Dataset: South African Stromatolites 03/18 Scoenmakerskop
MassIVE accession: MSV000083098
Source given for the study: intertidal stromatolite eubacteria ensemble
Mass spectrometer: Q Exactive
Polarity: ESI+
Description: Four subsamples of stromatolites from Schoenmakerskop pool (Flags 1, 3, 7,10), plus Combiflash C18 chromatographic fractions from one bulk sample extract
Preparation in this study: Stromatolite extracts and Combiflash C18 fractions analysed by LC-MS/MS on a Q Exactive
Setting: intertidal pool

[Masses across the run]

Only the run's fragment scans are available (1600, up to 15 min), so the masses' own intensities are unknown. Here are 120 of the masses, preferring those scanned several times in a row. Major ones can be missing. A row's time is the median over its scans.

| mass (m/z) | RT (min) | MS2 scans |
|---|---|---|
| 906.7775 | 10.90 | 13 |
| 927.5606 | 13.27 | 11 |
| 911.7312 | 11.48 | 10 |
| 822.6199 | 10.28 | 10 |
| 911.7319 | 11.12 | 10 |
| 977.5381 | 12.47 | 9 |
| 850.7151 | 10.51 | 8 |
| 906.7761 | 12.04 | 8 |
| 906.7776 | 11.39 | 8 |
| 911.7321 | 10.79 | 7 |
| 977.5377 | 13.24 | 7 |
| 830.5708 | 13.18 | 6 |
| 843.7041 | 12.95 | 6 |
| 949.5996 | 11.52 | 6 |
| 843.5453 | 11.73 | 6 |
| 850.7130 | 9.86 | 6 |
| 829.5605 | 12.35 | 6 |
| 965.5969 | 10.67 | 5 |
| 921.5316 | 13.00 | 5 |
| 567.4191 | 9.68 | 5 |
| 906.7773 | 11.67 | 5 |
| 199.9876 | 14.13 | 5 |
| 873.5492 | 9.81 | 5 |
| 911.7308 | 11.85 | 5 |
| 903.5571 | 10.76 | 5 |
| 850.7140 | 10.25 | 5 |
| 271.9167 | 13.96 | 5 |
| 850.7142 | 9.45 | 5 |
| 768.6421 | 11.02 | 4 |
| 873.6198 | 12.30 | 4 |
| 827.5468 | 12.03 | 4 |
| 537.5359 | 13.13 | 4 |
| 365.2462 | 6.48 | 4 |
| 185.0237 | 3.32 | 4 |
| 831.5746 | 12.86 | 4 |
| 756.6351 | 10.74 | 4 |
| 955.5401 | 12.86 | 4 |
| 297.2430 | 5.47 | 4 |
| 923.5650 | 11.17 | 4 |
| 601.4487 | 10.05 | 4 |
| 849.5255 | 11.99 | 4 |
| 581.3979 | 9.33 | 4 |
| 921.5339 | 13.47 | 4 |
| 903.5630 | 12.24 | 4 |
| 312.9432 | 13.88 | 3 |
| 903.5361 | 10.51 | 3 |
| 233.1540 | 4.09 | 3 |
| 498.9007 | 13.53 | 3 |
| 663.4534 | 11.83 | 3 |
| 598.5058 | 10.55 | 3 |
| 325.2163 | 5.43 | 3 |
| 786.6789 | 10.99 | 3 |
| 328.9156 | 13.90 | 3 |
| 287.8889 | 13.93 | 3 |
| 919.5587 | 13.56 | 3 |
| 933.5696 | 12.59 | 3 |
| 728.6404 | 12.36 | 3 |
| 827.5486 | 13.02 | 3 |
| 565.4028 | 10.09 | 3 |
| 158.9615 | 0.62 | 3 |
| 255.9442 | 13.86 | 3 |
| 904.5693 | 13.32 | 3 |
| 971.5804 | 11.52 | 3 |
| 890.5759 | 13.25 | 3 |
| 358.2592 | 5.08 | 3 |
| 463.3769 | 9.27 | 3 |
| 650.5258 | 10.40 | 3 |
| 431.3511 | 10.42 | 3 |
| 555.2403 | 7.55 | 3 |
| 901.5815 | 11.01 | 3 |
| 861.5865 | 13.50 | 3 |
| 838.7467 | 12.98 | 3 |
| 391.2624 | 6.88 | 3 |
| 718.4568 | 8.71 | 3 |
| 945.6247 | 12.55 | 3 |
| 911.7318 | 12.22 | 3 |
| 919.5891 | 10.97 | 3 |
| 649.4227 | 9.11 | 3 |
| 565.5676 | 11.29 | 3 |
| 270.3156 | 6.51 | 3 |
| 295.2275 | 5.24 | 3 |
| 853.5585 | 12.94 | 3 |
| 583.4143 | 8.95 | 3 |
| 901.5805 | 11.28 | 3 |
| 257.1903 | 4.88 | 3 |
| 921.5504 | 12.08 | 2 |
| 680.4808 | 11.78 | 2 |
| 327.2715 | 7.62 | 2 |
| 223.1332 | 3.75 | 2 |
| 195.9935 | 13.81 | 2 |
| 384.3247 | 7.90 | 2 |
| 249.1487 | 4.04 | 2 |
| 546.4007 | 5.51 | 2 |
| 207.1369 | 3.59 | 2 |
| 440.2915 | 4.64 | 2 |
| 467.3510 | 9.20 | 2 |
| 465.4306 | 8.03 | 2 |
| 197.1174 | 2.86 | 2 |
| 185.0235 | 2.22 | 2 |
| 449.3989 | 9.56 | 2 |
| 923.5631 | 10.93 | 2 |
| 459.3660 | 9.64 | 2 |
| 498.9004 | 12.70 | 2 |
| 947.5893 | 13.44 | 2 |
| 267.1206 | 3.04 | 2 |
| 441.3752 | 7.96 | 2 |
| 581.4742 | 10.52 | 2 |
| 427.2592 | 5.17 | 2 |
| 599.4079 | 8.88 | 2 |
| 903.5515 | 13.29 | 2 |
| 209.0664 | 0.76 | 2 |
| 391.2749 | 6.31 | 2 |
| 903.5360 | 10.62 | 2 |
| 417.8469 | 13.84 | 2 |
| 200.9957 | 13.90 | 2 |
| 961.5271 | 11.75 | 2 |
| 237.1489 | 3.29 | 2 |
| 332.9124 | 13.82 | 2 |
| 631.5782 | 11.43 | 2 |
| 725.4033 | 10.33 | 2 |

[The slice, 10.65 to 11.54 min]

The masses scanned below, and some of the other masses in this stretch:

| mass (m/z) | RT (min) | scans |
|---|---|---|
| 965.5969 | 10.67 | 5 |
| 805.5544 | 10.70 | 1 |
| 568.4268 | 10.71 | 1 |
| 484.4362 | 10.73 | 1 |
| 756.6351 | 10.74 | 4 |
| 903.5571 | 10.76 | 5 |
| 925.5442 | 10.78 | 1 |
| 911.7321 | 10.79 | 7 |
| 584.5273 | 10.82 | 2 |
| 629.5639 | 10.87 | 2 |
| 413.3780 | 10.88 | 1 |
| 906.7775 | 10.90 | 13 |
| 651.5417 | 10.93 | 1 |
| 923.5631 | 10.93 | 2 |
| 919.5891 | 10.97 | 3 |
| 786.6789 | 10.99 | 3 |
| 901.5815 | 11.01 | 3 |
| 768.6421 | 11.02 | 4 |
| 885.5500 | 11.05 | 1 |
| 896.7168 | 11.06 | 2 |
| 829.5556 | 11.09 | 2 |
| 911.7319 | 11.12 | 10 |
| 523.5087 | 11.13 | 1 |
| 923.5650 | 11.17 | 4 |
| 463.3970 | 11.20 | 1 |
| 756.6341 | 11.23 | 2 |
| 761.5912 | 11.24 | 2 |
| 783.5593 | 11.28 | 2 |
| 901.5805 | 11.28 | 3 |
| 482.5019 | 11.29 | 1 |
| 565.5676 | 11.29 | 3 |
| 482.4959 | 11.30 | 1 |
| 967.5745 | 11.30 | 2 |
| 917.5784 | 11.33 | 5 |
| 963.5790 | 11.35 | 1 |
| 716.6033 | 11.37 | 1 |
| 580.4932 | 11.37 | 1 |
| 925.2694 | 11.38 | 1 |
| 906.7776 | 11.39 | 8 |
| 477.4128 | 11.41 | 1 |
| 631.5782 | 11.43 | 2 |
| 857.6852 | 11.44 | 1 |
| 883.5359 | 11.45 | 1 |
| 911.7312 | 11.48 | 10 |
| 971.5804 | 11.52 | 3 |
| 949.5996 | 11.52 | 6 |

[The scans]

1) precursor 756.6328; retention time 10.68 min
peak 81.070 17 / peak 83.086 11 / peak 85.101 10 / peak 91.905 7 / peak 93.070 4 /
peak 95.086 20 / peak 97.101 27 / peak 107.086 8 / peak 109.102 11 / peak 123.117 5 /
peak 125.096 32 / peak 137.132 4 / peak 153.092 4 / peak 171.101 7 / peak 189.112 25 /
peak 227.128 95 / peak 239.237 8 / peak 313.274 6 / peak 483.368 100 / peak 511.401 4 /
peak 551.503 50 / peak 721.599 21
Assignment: Tentative composition C44H86NO8+.
Peak formulas, by exact mass: 81.070 C6H9+ | 83.086 C6H11+ | 85.101 C6H13+ | 95.086 C7H11+ | 97.101 C7H13+ | 107.086 C8H11+ | 109.102 C8H13+ | 123.117 C9H15+ | 125.096 C8H13O+ | 137.132 C10H17+ | 153.092 C9H13O2+ | 171.101 C9H15O3+ | 189.112 C9H17O4+ | 227.128 C12H19O4+ | 239.237 C16H31O+ | 313.274 C19H37O3+ | 483.368 C28H51O6+ | 511.401 C30H55O6+ | 551.503 C35H67O4+ | 721.599 C44H81O7+ (H2O + NH3 lost)

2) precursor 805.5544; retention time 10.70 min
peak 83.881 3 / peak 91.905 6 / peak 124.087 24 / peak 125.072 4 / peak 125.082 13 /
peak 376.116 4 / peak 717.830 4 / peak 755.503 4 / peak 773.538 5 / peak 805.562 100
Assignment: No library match. No formula scored well. Fragments with one fitting formula: 125.082 C5H9N4+, 124.087 C6H10N3+.

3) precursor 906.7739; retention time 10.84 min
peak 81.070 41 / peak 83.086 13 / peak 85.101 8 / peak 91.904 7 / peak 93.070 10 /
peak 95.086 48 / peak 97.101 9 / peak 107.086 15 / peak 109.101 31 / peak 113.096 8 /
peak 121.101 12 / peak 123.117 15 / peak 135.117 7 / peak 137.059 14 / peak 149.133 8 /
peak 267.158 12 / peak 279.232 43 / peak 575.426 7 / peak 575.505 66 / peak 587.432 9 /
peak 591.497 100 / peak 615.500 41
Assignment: Tentative composition C55H104NO8+.
Peak formulas, by exact mass: 81.070 C6H9+ | 83.086 C6H11+ | 85.101 C6H13+ | 93.070 C7H9+ | 95.086 C7H11+ | 97.101 C7H13+ | 107.086 C8H11+ | 109.101 C8H13+ | 113.096 C7H13O+ | 121.101 C9H13+ | 123.117 C9H15+ | 135.117 C10H15+ | 137.059 C8H9O2+ | 149.133 C11H17+ | 267.158 C15H23O4+ | 279.232 C18H31O2+ | 575.505 C37H67O4+ | 591.497 C37H67O5+

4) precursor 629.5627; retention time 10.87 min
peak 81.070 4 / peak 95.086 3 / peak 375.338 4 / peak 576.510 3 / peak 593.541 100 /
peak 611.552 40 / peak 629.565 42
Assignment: Reads as inorganic or metal-containing ion. Confidence 0.80.

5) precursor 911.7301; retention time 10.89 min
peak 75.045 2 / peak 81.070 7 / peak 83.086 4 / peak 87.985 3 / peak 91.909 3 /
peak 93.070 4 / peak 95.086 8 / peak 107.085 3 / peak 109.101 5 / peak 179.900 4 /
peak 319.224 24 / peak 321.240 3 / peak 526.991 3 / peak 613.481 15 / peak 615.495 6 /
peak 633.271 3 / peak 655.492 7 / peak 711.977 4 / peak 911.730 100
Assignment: Tentative composition C55H100NaO8+.
Peak formulas, by exact mass: 81.070 C6H9+ | 83.086 C6H11+ | 93.070 C7H9+ | 95.086 C7H11+ | 107.085 C8H11+ | 109.101 C8H13+ | 319.224 C18H32NaO3+ | 321.240 C18H34NaO3+ | 615.495 C37H68NaO5+ | 655.492 C39H68NaO6+ | 911.730 C55H100NaO8+ (precursor)

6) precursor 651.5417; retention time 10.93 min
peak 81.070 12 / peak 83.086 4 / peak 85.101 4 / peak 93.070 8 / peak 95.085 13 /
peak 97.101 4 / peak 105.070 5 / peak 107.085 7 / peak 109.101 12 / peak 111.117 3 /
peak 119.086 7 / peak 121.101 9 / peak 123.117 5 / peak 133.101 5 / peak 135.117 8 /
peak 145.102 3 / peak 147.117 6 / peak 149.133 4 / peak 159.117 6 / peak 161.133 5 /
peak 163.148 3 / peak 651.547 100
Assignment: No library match. Ranked ion formulas (unconfirmed): C36H75O9+ 0.43. Fragments with one fitting formula: 163.148 C12H19+, 161.133 C12H17+, 159.117 C12H15+, 149.133 C11H17+, 147.117 C11H15+, 145.102 C11H13+, 135.117 C10H15+, 133.101 C10H13+, 123.117 C9H15+, 121.101 C9H13+, 119.086 C9H11+, 111.117 C8H15+, 109.101 C8H13+, 107.085 C8H11+, 105.070 C8H9+, 97.101 C7H13+, 95.085 C7H11+, 93.070 C7H9+, 85.101 C6H13+, 83.086 C6H11+, 81.070 C6H9+.

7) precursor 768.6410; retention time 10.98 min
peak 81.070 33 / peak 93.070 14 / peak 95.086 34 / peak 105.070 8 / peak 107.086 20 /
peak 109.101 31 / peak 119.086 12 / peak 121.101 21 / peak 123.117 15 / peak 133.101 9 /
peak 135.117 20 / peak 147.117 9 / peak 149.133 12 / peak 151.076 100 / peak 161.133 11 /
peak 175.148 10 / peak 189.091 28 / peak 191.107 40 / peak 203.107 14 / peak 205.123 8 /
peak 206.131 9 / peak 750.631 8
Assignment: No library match. No formula scored well. Fragments with one fitting formula: 161.133 C12H17+, 149.133 C11H17+, 147.117 C11H15+, 135.117 C10H15+, 133.101 C10H13+, 123.117 C9H15+, 121.101 C9H13+, 119.086 C9H11+, 109.101 C8H13+, 107.086 C8H11+, 105.070 C8H9+, 95.086 C7H11+, 93.070 C7H9+, 81.070 C6H9+.

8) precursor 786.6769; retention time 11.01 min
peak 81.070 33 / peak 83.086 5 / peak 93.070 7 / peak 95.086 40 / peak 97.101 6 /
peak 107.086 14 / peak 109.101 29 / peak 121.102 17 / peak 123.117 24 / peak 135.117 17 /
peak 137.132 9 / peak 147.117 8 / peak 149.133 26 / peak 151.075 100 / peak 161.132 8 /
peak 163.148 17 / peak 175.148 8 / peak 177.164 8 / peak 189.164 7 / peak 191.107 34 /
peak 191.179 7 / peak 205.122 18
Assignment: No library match. No formula scored well. Fragments with one fitting formula: 163.148 C12H19+, 161.132 C12H17+, 149.133 C11H17+, 147.117 C11H15+, 137.132 C10H17+, 135.117 C10H15+, 123.117 C9H15+, 121.102 C9H13+, 109.101 C8H13+, 107.086 C8H11+, 97.101 C7H13+, 95.086 C7H11+, 93.070 C7H9+, 83.086 C6H11+, 81.070 C6H9+.

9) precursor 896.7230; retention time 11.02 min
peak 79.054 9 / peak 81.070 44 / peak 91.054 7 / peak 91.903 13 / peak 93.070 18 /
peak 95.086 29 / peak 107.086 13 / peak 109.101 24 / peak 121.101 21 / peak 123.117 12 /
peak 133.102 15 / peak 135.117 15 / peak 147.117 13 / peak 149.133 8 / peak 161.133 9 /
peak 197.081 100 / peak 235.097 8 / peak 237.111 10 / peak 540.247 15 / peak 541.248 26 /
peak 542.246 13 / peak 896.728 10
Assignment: Tentative composition C52H98NO10+. This ion alone may not settle the call. Confidence 0.51.
Peak formulas, by exact mass: 79.054 C6H7+ | 81.070 C6H9+ | 91.054 C7H7+ | 93.070 C7H9+ | 95.086 C7H11+ | 107.086 C8H11+ | 109.101 C8H13+ | 121.101 C9H13+ | 123.117 C9H15+ | 133.102 C10H13+ | 135.117 C10H15+ | 147.117 C11H15+ | 149.133 C11H17+ | 161.133 C12H17+ | 197.081 C10H13O4+ | 235.097 C13H15O4+ | 896.728 C52H98NO10+ (precursor)

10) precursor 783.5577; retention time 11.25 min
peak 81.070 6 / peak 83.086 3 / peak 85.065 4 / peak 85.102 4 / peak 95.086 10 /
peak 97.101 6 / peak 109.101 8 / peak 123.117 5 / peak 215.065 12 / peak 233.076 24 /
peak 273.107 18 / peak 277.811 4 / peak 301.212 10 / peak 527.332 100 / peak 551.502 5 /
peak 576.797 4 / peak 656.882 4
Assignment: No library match. No formula scored well. Fragments with one fitting formula: 123.117 C9H15+, 109.101 C8H13+, 97.101 C7H13+, 95.086 C7H11+, 81.070 C6H9+.

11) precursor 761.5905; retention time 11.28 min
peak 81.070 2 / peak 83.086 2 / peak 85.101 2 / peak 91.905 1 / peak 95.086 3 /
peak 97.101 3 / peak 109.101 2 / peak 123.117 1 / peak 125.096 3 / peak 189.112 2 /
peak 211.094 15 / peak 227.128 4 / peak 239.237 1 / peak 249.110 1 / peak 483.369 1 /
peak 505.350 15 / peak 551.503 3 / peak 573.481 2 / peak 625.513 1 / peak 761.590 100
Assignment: Tentative composition C44H82NaO8+.
Peak formulas, by exact mass: 81.070 C6H9+ | 83.086 C6H11+ | 85.101 C6H13+ | 95.086 C7H11+ | 97.101 C7H13+ | 109.101 C8H13+ | 125.096 C8H13O+ | 189.112 C9H17O4+ | 211.094 C9H16NaO4+ | 227.128 C12H19O4+ | 239.237 C16H31O+ | 249.110 C12H18NaO4+ | 483.369 C28H51O6+ | 505.350 C28H50NaO6+ | 761.590 C44H82NaO8+ (precursor)

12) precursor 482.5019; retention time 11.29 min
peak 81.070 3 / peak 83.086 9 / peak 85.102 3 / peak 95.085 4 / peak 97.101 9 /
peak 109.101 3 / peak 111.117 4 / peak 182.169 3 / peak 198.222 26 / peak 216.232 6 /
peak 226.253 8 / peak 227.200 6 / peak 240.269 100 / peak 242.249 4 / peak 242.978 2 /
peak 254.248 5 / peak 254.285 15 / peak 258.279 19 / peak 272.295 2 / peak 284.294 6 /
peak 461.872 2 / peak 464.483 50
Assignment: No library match. No formula scored well. Fragments with one fitting formula: 97.101 C7H13+, 83.086 C6H11+.

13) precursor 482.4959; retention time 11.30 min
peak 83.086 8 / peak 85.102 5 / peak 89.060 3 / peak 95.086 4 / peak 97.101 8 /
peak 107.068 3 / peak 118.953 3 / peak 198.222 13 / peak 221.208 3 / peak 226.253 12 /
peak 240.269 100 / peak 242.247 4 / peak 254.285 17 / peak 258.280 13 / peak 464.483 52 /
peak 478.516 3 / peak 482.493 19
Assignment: The ion is C31H64NO2+. Confidence 0.97.
Peak formulas, by exact mass: 83.086 C6H11+ | 85.102 C6H13+ | 97.101 C7H13+ | 198.222 C13H28N+ | 226.253 C15H32N+ | 240.269 C16H34N+ | 242.247 C15H32NO+ | 254.285 C17H36N+ | 258.280 C16H36NO+ | 464.483 C31H62NO+ (H2O lost) | 482.493 C31H64NO2+ (precursor)

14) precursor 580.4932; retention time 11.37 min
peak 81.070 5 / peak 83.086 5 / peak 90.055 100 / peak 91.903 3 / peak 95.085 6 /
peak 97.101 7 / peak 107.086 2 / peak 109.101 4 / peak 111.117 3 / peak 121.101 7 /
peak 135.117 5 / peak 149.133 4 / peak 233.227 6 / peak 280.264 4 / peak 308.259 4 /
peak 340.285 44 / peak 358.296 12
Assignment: Ion C35H66NO5+, likely [M+H]+ of C35H65NO5; structure open. Confidence 0.99. Likely class: Carboxylic acids and derivatives.
Peak formulas, by exact mass: 81.070 C6H9+ | 83.086 C6H11+ | 90.055 C3H8NO2+ | 95.085 C7H11+ | 97.101 C7H13+ | 121.101 C9H13+ | 135.117 C10H15+ | 233.227 C17H29+ | 308.259 C19H34NO2+ | 340.285 C20H38NO3+ | 358.296 C20H40NO4+
Structure candidates for C35H65NO5 [M+H]+, most likely first: COC(=O)CNC(=O)CC(CCCCCCCCCCCC(C)C)OC(=O)CCC=CCCCCCCCC(C)C: 0.46 | not listed: 0.54

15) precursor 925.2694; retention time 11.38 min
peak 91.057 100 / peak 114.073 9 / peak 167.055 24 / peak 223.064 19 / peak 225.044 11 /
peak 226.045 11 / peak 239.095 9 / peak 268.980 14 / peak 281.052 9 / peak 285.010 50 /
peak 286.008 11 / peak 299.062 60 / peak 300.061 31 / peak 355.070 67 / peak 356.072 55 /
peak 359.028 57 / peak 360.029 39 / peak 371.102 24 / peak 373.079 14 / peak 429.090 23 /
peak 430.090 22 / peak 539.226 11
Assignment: Reads as siloxane background ion. Confidence 0.95.

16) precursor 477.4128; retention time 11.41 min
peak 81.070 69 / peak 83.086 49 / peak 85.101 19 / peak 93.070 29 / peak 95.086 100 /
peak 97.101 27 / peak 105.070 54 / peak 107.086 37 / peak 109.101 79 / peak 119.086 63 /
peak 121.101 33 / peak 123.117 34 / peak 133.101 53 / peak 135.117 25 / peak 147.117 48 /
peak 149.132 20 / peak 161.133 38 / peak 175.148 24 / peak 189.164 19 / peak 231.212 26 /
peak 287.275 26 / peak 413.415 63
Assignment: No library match. Ranked ion formulas (unconfirmed): C31H57OS+ 0.50. Fragments with one fitting formula: 161.133 C12H17+, 149.132 C11H17+, 147.117 C11H15+, 135.117 C10H15+, 133.101 C10H13+, 123.117 C9H15+, 121.101 C9H13+, 119.086 C9H11+, 109.101 C8H13+, 107.086 C8H11+, 105.070 C8H9+, 97.101 C7H13+, 95.086 C7H11+, 93.070 C7H9+, 85.101 C6H13+, 83.086 C6H11+, 81.070 C6H9+.

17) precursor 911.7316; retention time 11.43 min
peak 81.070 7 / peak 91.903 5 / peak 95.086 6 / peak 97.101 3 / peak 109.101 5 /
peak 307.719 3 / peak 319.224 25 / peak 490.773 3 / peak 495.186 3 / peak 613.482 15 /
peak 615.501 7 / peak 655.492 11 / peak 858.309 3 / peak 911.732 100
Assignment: Tentative composition C55H100NaO8+.
Peak formulas, by exact mass: 81.070 C6H9+ | 95.086 C7H11+ | 97.101 C7H13+ | 109.101 C8H13+ | 319.224 C18H32NaO3+ | 615.501 C39H67O5+ | 655.492 C39H68NaO6+ | 911.732 C55H100NaO8+ (precursor)

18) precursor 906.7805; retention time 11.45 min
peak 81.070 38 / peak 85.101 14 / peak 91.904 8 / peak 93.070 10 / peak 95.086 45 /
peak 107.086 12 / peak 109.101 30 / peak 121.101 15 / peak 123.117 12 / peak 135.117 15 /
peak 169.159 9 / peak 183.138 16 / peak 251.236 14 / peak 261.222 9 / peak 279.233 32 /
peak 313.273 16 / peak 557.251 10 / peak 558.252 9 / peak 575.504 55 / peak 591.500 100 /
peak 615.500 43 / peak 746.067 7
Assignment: Tentative composition C55H104NO8+.
Peak formulas, by exact mass: 81.070 C6H9+ | 85.101 C6H13+ | 93.070 C7H9+ | 95.086 C7H11+ | 107.086 C8H11+ | 109.101 C8H13+ | 121.101 C9H13+ | 123.117 C9H15+ | 135.117 C10H15+ | 169.159 C11H21O+ | 183.138 C11H19O2+ | 251.236 C17H31O+ | 261.222 C18H29O+ | 279.233 C18H31O2+ | 313.273 C19H37O3+ | 575.504 C37H67O4+ | 591.500 C37H67O5+

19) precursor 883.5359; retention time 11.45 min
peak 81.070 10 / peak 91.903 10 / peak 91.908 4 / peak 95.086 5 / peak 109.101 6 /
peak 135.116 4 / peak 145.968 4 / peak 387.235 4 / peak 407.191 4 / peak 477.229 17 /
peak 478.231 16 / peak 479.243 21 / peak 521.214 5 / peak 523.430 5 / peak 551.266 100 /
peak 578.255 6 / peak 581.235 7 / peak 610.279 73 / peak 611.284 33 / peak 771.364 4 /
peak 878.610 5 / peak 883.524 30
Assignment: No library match. No formula scored well. Fragments with one fitting formula: 109.101 C8H13+, 95.086 C7H11+, 81.070 C6H9+.

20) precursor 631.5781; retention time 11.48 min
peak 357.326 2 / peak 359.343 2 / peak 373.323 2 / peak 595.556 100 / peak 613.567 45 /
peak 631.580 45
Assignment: Tentative composition C40H75N2O3+. Confidence 0.79.
Peak formulas, by exact mass: 595.556 C40H71N2O+ (2 H2O lost) | 613.567 C40H73N2O2+ (H2O lost) | 631.580 C40H75N2O3+ (precursor)

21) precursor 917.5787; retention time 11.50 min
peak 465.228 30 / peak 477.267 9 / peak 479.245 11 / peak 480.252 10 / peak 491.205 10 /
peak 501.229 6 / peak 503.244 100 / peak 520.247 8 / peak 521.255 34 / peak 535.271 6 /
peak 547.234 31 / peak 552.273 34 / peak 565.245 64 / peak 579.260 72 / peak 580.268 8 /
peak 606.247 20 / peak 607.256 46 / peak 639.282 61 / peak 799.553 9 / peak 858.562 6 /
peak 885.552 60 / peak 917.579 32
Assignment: Tentative composition C56H77N4O7+. Confidence 0.54.
Peak formulas, by exact mass: 477.267 C31H33N4O+ | 520.247 C34H34NO4+ | 547.234 C33H31N4O4+ | 565.245 C33H33N4O5+ | 579.260 C34H35N4O5+ | 580.268 C36H38NO6+ | 606.247 C37H36NO7+ | 607.256 C35H35N4O6+ | 639.282 C36H39N4O7+ | 885.552 C55H73N4O6+ (CH4O lost) | 917.579 C56H77N4O7+ (precursor)
Structure candidates for C56H76N4O7 [M+H]+, most likely first: C=Cc1c(C)c2cc3nc(c4c5nc(cc6[nH]c(cc1[nH]2)c(C)c6CC)C(C)=C5C(=O)OC4(OC)C(=O)OC)C(CCC(=O)OCC=C(C)CCCC(C)CCCC(C)CCCC(C)C)C3C: 0.27 | C=Cc1c2[nH]c(c1C)C=C1N=C(C(=C(O)C(=O)OC)C3=NC(=CC4=NC(=C2)C(C)=C4CC)C(C)=C3C(=O)OC)C(CCC(=O)OCC=C(C)CCCC(C)CCCC(C)CCCC(C)C)C1C: 0.04 | not listed: 0.69

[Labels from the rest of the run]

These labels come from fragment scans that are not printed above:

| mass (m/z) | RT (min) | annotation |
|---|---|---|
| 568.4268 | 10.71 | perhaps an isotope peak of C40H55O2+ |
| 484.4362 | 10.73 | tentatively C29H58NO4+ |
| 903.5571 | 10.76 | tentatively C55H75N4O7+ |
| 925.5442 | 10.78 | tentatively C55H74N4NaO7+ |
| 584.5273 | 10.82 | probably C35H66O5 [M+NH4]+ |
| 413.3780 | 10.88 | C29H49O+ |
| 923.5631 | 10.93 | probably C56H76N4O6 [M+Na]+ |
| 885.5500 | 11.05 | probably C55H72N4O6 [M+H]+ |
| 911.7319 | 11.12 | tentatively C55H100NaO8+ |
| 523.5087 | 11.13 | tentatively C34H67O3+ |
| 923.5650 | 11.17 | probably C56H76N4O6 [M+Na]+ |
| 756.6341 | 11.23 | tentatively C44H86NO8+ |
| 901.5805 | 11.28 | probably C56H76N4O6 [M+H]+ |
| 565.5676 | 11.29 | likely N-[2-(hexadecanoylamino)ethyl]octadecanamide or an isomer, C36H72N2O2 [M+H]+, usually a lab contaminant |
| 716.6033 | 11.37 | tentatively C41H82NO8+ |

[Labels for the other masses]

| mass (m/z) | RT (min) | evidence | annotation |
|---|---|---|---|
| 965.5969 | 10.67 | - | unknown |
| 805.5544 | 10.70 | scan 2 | unknown |
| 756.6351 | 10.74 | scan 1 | tentatively C44H86NO8+ |
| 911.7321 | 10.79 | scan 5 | tentatively C55H100NaO8+ |
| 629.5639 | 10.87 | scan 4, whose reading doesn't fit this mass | unknown |
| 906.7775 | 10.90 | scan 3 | tentatively C55H104NO8+ |
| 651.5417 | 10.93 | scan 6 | unknown |
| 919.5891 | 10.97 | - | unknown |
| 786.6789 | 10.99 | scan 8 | unknown |
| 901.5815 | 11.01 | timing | probably [M+H]+ of the molecule that gives 923.5631 (C56H76N4O6) |
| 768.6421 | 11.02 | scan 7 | unknown |
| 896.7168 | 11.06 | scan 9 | tentatively C52H98NO10+ |
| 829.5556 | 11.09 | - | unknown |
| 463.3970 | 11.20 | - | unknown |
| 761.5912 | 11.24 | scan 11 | tentatively C44H82NaO8+ |
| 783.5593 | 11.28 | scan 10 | unknown |
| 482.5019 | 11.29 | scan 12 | unknown |
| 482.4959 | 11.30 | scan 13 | C31H64NO2+ |
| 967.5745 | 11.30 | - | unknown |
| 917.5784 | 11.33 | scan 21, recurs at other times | tentatively C56H77N4O7+ (perhaps background, or a peak's tail) |
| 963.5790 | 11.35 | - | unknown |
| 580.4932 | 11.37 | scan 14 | probably C35H65NO5 [M+H]+ |
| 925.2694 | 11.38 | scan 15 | probably a siloxane background ion |
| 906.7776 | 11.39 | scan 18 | tentatively C55H104NO8+ |
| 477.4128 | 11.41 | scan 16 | unknown |
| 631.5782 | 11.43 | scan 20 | tentatively C40H75N2O3+ |
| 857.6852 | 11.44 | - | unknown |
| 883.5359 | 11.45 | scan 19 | unknown |
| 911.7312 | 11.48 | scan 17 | tentatively C55H100NaO8+ |
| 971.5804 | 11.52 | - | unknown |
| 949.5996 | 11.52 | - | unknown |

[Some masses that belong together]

- At 10.93 min, 2 masses probably come from one molecule, C56H76N4O6: 923.5631 [M+Na]+ and 901.5815 [M+H]+.